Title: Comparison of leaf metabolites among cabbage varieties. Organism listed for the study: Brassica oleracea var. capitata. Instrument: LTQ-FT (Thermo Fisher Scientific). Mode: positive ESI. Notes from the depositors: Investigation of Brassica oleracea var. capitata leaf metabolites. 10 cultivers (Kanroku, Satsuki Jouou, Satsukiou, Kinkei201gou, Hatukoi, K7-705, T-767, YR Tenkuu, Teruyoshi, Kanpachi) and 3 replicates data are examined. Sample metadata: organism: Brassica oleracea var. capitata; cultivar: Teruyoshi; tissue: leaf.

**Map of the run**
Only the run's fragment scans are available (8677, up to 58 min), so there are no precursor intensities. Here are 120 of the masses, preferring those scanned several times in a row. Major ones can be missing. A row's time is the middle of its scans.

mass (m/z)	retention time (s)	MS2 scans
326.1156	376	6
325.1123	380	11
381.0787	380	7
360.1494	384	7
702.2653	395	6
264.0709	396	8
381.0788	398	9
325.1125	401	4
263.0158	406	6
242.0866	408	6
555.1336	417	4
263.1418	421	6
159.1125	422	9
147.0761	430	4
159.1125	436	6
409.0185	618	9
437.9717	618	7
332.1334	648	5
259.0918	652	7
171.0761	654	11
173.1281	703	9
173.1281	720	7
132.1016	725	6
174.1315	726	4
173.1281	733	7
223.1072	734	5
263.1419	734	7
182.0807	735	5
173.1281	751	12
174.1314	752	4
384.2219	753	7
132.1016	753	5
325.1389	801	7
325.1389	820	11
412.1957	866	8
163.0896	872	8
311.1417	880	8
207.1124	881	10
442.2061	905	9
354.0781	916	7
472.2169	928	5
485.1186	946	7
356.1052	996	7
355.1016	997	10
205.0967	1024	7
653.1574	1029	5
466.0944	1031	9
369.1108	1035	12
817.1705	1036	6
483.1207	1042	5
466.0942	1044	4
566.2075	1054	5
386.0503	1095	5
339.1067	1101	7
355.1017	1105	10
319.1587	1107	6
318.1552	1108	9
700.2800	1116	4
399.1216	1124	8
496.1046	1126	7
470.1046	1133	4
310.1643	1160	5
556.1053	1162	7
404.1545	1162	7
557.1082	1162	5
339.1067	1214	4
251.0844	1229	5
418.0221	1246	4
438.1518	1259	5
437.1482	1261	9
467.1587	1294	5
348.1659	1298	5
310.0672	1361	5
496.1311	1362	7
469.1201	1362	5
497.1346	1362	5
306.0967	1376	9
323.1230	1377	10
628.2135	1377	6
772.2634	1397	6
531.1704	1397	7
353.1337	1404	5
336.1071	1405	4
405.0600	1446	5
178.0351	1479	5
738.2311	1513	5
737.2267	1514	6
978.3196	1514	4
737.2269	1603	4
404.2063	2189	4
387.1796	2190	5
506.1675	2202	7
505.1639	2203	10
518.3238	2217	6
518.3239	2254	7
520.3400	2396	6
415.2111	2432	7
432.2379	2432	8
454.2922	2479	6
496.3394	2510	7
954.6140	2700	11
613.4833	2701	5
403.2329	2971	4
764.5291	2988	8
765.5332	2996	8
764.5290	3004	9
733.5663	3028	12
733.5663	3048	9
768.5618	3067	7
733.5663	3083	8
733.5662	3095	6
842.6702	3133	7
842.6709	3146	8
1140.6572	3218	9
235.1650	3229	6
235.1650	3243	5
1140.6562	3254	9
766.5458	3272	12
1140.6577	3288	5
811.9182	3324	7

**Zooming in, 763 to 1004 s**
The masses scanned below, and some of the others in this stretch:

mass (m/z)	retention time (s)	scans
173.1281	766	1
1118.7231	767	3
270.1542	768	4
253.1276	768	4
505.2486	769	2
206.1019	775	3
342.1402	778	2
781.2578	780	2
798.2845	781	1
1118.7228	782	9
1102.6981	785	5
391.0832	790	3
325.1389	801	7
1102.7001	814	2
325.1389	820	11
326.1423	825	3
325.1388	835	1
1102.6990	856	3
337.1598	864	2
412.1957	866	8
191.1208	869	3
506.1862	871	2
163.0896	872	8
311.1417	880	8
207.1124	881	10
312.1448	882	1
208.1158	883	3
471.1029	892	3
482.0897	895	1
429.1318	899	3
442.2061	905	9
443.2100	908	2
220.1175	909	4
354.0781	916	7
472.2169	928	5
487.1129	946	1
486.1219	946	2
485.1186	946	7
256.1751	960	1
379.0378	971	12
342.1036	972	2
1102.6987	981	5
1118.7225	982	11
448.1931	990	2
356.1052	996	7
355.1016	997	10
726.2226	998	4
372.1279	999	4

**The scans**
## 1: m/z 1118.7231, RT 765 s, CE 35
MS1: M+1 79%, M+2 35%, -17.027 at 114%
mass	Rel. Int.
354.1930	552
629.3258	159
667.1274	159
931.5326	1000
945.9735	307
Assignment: Best ion formula, uncertain: C60H96N9O11+. This ion alone may not settle the call.
Annotated peaks: 931.5326 = C49H71N8O10+ (C11H25NO lost)

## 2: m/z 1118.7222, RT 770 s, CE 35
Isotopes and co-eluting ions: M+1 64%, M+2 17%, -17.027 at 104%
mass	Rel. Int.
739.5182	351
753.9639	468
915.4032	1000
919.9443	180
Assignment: Best ion formula, uncertain: C60H96N9O11+. This ion alone may not settle the call. Some main peaks are unassigned, so the spectrum may be mixed.

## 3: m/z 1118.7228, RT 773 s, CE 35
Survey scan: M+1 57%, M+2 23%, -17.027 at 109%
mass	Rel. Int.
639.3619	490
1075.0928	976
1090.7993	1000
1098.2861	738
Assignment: Best ion formula, uncertain: C60H96N9O11+. This ion alone may not settle the call. Some main peaks are unassigned, so the spectrum may be mixed.

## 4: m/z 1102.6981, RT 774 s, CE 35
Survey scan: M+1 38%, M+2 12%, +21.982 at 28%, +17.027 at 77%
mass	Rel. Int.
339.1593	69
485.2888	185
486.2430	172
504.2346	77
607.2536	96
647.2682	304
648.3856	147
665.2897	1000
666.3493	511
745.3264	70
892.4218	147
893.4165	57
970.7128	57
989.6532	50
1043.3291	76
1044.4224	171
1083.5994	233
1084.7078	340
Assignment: Tentatively Aureobasidin A, CCC(C)C1NC(=O)C2CCCN2C(=O)C(Cc2ccccc2)N(C)C(=O)C(Cc2ccccc2)NC(=O)C(C(C)C)N(C)C(=O)C(C(C)CC)OC(=O)C(C(C)(C)O)N(C)C(=O)C(CC(C)C)NC(=O)C(C(C)C)N(C)C1=O or a related isomer (C60H92N8O11, [M+H]+). What was isolated is the M+1 isotope of that ion.

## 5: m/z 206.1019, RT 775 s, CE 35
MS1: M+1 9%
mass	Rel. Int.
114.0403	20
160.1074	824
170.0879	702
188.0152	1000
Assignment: Best ion formula, uncertain: C8H16NO5+. A better scan would help confirm this. Some main peaks are unassigned, so the spectrum may be mixed.

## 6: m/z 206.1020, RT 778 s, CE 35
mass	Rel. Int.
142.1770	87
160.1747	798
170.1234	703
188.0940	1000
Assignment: Best ion formula, uncertain: C8H16NO5+. A better scan would help confirm this. Some main peaks are unassigned, so the spectrum may be mixed.

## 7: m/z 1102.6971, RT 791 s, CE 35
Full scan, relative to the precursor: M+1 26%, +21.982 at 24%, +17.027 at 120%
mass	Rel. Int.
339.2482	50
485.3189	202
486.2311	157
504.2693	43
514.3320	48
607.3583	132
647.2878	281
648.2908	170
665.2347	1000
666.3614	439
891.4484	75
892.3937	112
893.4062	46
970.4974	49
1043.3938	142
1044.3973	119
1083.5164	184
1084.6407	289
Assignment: Tentatively Aureobasidin A, CCC(C)C1NC(=O)C2CCCN2C(=O)C(Cc2ccccc2)N(C)C(=O)C(Cc2ccccc2)NC(=O)C(C(C)C)N(C)C(=O)C(C(C)CC)OC(=O)C(C(C)(C)O)N(C)C(=O)C(CC(C)C)NC(=O)C(C(C)C)N(C)C1=O or a related isomer (C60H92N8O11, [M+H]+). What was isolated is the M+1 isotope of that ion.

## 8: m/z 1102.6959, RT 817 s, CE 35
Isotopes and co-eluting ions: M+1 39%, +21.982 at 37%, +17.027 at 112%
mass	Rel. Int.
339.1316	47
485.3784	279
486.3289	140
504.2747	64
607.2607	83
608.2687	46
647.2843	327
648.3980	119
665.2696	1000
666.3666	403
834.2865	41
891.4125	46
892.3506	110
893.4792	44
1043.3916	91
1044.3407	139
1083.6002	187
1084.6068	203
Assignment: Tentatively Aureobasidin A, CCC(C)C1NC(=O)C2CCCN2C(=O)C(Cc2ccccc2)N(C)C(=O)C(Cc2ccccc2)NC(=O)C(C(C)C)N(C)C(=O)C(C(C)CC)OC(=O)C(C(C)(C)O)N(C)C(=O)C(CC(C)C)NC(=O)C(C(C)C)N(C)C1=O or a related isomer (C60H92N8O11, [M+H]+). What was isolated is the M+1 isotope of that ion.

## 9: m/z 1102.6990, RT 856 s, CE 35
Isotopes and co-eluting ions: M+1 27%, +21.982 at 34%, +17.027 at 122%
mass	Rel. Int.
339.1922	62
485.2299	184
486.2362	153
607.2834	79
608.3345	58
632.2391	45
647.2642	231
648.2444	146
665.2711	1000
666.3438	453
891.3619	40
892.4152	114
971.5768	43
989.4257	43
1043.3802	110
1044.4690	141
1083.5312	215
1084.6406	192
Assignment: Tentatively Aureobasidin A, CCC(C)C1NC(=O)C2CCCN2C(=O)C(Cc2ccccc2)N(C)C(=O)C(Cc2ccccc2)NC(=O)C(C(C)C)N(C)C(=O)C(C(C)CC)OC(=O)C(C(C)(C)O)N(C)C(=O)C(CC(C)C)NC(=O)C(C(C)C)N(C)C1=O or a related isomer (C60H92N8O11, [M+H]+). Class: Peptidomimetics. What was isolated is the M+1 isotope of that ion.

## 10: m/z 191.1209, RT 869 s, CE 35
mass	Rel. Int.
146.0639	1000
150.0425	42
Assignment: Best ion formula, uncertain: C8H19N2OS+.
Annotated peaks: 146.0639 = C6H12NOS+ (C2H7N lost)
Chance of each structure for C8H18N2OS [M+H]+: prothiocarb, CCSC(=O)NCCCN(C)C: 42% | something else: 58%

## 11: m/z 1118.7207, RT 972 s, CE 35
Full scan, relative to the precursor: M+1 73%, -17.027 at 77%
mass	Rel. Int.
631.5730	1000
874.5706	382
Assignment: Best ion formula, uncertain: C60H96N9O11+. This ion alone may not settle the call.

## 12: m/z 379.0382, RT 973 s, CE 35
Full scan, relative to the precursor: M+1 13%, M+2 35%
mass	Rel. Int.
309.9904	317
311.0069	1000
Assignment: Likely inorganic or metal-containing ion. A better scan would help confirm this.

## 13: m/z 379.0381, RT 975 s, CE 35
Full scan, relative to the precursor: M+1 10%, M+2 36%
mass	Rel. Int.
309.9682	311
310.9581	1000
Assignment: Likely inorganic or metal-containing ion. A better scan would help confirm this.

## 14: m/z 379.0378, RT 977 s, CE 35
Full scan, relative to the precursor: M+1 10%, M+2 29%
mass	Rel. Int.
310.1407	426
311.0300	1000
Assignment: Likely inorganic or metal-containing ion. A better scan would help confirm this.

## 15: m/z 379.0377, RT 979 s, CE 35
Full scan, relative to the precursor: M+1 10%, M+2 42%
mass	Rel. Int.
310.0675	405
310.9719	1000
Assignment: Likely inorganic or metal-containing ion. A better scan would help confirm this.

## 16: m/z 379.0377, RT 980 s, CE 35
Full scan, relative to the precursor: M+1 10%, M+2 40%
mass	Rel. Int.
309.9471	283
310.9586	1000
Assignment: Likely inorganic or metal-containing ion. A better scan would help confirm this.

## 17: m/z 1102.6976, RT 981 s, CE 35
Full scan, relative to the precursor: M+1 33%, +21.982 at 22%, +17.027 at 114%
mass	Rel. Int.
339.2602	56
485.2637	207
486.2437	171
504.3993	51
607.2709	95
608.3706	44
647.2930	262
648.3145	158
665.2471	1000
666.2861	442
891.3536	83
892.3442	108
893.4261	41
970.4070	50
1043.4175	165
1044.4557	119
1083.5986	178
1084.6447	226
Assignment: Tentatively Aureobasidin A, CCC(C)C1NC(=O)C2CCCN2C(=O)C(Cc2ccccc2)N(C)C(=O)C(Cc2ccccc2)NC(=O)C(C(C)C)N(C)C(=O)C(C(C)CC)OC(=O)C(C(C)(C)O)N(C)C(=O)C(CC(C)C)NC(=O)C(C(C)C)N(C)C1=O or a related isomer (C60H92N8O11, [M+H]+). What was isolated is the M+1 isotope of that ion.

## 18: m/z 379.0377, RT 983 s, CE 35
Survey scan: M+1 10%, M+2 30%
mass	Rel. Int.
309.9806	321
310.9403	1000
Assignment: Likely inorganic or metal-containing ion. A better scan would help confirm this.

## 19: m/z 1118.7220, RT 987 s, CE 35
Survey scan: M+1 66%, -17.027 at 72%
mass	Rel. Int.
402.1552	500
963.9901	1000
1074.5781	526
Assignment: Best ion formula, uncertain: C60H96N9O11+. This ion alone may not settle the call. Some main peaks are unassigned, so the spectrum may be mixed.

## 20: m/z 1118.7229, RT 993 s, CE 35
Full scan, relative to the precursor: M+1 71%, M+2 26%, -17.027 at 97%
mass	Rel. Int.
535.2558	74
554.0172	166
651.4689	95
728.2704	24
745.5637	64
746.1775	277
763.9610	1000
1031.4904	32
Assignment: Best ion formula, uncertain: C60H96N9O11+. This ion alone may not settle the call. Some main peaks are unassigned, so the spectrum may be mixed.

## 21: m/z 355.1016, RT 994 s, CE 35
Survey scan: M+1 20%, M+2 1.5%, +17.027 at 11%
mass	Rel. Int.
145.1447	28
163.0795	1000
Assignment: The ion is C16H19O9+. A better scan would help confirm this. Some main peaks are unassigned, so the spectrum may be mixed.

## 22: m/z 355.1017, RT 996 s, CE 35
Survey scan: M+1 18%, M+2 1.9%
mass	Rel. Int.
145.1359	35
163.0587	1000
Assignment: [M+H]+ of C16H18O9; probably Chlorogenic Acid, O=C(C=Cc1ccc(O)c(O)c1)OC1CC(O)(C(=O)O)CC(O)C1O or a near isomer. A better scan would help confirm this.
Annotated peaks: 163.0587 = C6H11O5+ (C10H8O4 lost)
Chance of each structure for C16H18O9 [M+H]+: Chlorogenic Acid, O=C(C=Cc1ccc(O)c(O)c1)OC1CC(O)(C(=O)O)CC(O)C1O: 43% | Cryptochlorogenic acid, O=C(C=Cc1ccc(O)c(O)c1)OC1C(O)CC(O)(C(=O)O)CC1O: 10% | 1-Caffeoylquinic acid, O=C(C=Cc1ccc(O)c(O)c1)OC1(C(=O)O)CC(O)C(O)C(O)C1: 8% | O=C(C=Cc1ccc(O)c(O)c1)OC1CC(O)C(C(=O)O)C(O)C1O: 3% | O=C(C=Cc1ccc(O)c(O)c1)OC(=O)C1(O)CC(O)C(O)C(O)C1: 3% | something else: 33%

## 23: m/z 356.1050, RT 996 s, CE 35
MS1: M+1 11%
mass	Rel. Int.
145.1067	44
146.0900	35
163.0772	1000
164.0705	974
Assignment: Best ion formula, uncertain: C16H19O9+. What was isolated is the M+1 isotope of that ion.

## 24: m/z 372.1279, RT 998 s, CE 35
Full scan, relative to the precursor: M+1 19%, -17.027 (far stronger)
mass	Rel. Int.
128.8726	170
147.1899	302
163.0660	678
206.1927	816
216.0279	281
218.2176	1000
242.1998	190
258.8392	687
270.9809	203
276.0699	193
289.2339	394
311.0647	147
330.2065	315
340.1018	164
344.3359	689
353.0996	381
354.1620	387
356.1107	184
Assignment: The ion is C16H22NO9+. This ion alone may not settle the call. Some main peaks are unassigned, so the spectrum may be mixed.

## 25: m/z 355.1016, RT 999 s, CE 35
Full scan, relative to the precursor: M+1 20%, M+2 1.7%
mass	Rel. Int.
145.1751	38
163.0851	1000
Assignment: The ion is C16H19O9+. A better scan would help confirm this. Some main peaks are unassigned, so the spectrum may be mixed.

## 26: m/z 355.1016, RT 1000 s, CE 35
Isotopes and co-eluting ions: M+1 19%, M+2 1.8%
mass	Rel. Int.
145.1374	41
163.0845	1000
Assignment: The ion is C16H19O9+. A better scan would help confirm this. Some main peaks are unassigned, so the spectrum may be mixed.

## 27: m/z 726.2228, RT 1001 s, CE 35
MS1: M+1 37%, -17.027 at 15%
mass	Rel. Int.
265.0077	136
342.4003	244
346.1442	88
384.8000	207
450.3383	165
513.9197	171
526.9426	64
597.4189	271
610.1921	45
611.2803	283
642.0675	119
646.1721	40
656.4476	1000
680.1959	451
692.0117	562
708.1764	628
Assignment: The ion is C32H40NO18+. This ion alone may not settle the call. Some main peaks are unassigned, so the spectrum may be mixed.

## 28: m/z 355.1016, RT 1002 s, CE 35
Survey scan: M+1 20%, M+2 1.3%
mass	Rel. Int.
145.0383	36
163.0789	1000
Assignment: The ion is C16H19O9+. A better scan would help confirm this. Some main peaks are unassigned, so the spectrum may be mixed.

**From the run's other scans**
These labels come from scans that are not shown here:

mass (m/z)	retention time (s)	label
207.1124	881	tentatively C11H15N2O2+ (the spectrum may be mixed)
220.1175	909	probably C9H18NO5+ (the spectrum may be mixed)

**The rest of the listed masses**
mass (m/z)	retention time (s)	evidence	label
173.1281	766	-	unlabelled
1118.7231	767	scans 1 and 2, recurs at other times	tentatively C60H96N9O11+ (perhaps background, or a peak's tail)
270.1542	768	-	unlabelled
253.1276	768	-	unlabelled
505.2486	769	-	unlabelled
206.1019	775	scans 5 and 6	tentatively C8H16NO5+ (the spectrum may be mixed)
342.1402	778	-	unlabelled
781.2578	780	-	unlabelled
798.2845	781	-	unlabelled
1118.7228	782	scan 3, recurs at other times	tentatively C60H96N9O11+ (the spectrum may be mixed) (perhaps background, or a peak's tail)
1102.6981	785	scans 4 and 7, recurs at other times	perhaps an isotope peak of C60H93N8O11+ (perhaps background, or a peak's tail)
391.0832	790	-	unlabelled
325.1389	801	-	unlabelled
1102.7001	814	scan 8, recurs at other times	perhaps an isotope peak of C60H93N8O11+ (perhaps background, or a peak's tail)
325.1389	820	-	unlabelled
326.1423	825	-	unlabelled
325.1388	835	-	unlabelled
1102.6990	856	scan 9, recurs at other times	perhaps an isotope peak of C60H93N8O11+ (perhaps background, or a peak's tail)
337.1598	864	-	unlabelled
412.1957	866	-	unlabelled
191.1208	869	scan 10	tentatively C8H19N2OS+
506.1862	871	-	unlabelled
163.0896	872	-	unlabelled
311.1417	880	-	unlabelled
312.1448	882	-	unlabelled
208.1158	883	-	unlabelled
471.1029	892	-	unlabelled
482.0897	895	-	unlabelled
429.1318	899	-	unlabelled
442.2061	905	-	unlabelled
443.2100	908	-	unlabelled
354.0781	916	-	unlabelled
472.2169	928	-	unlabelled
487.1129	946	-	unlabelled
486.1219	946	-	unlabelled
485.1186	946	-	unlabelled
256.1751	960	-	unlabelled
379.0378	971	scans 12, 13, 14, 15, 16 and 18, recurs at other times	probably an inorganic or metal-containing ion (perhaps background, or a peak's tail)
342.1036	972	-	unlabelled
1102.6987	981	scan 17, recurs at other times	perhaps an isotope peak of C60H93N8O11+ (perhaps background, or a peak's tail)
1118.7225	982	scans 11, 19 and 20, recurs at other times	tentatively C60H96N9O11+ (perhaps background, or a peak's tail)
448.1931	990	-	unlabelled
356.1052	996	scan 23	perhaps an isotope peak of C16H19O9+
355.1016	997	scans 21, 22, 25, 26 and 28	likely Chlorogenic Acid or an isomer, C16H18O9 [M+H]+
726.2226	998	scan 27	probably C32H40NO18+ (the spectrum may be mixed)
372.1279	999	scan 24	probably C16H22NO9+ (the spectrum may be mixed)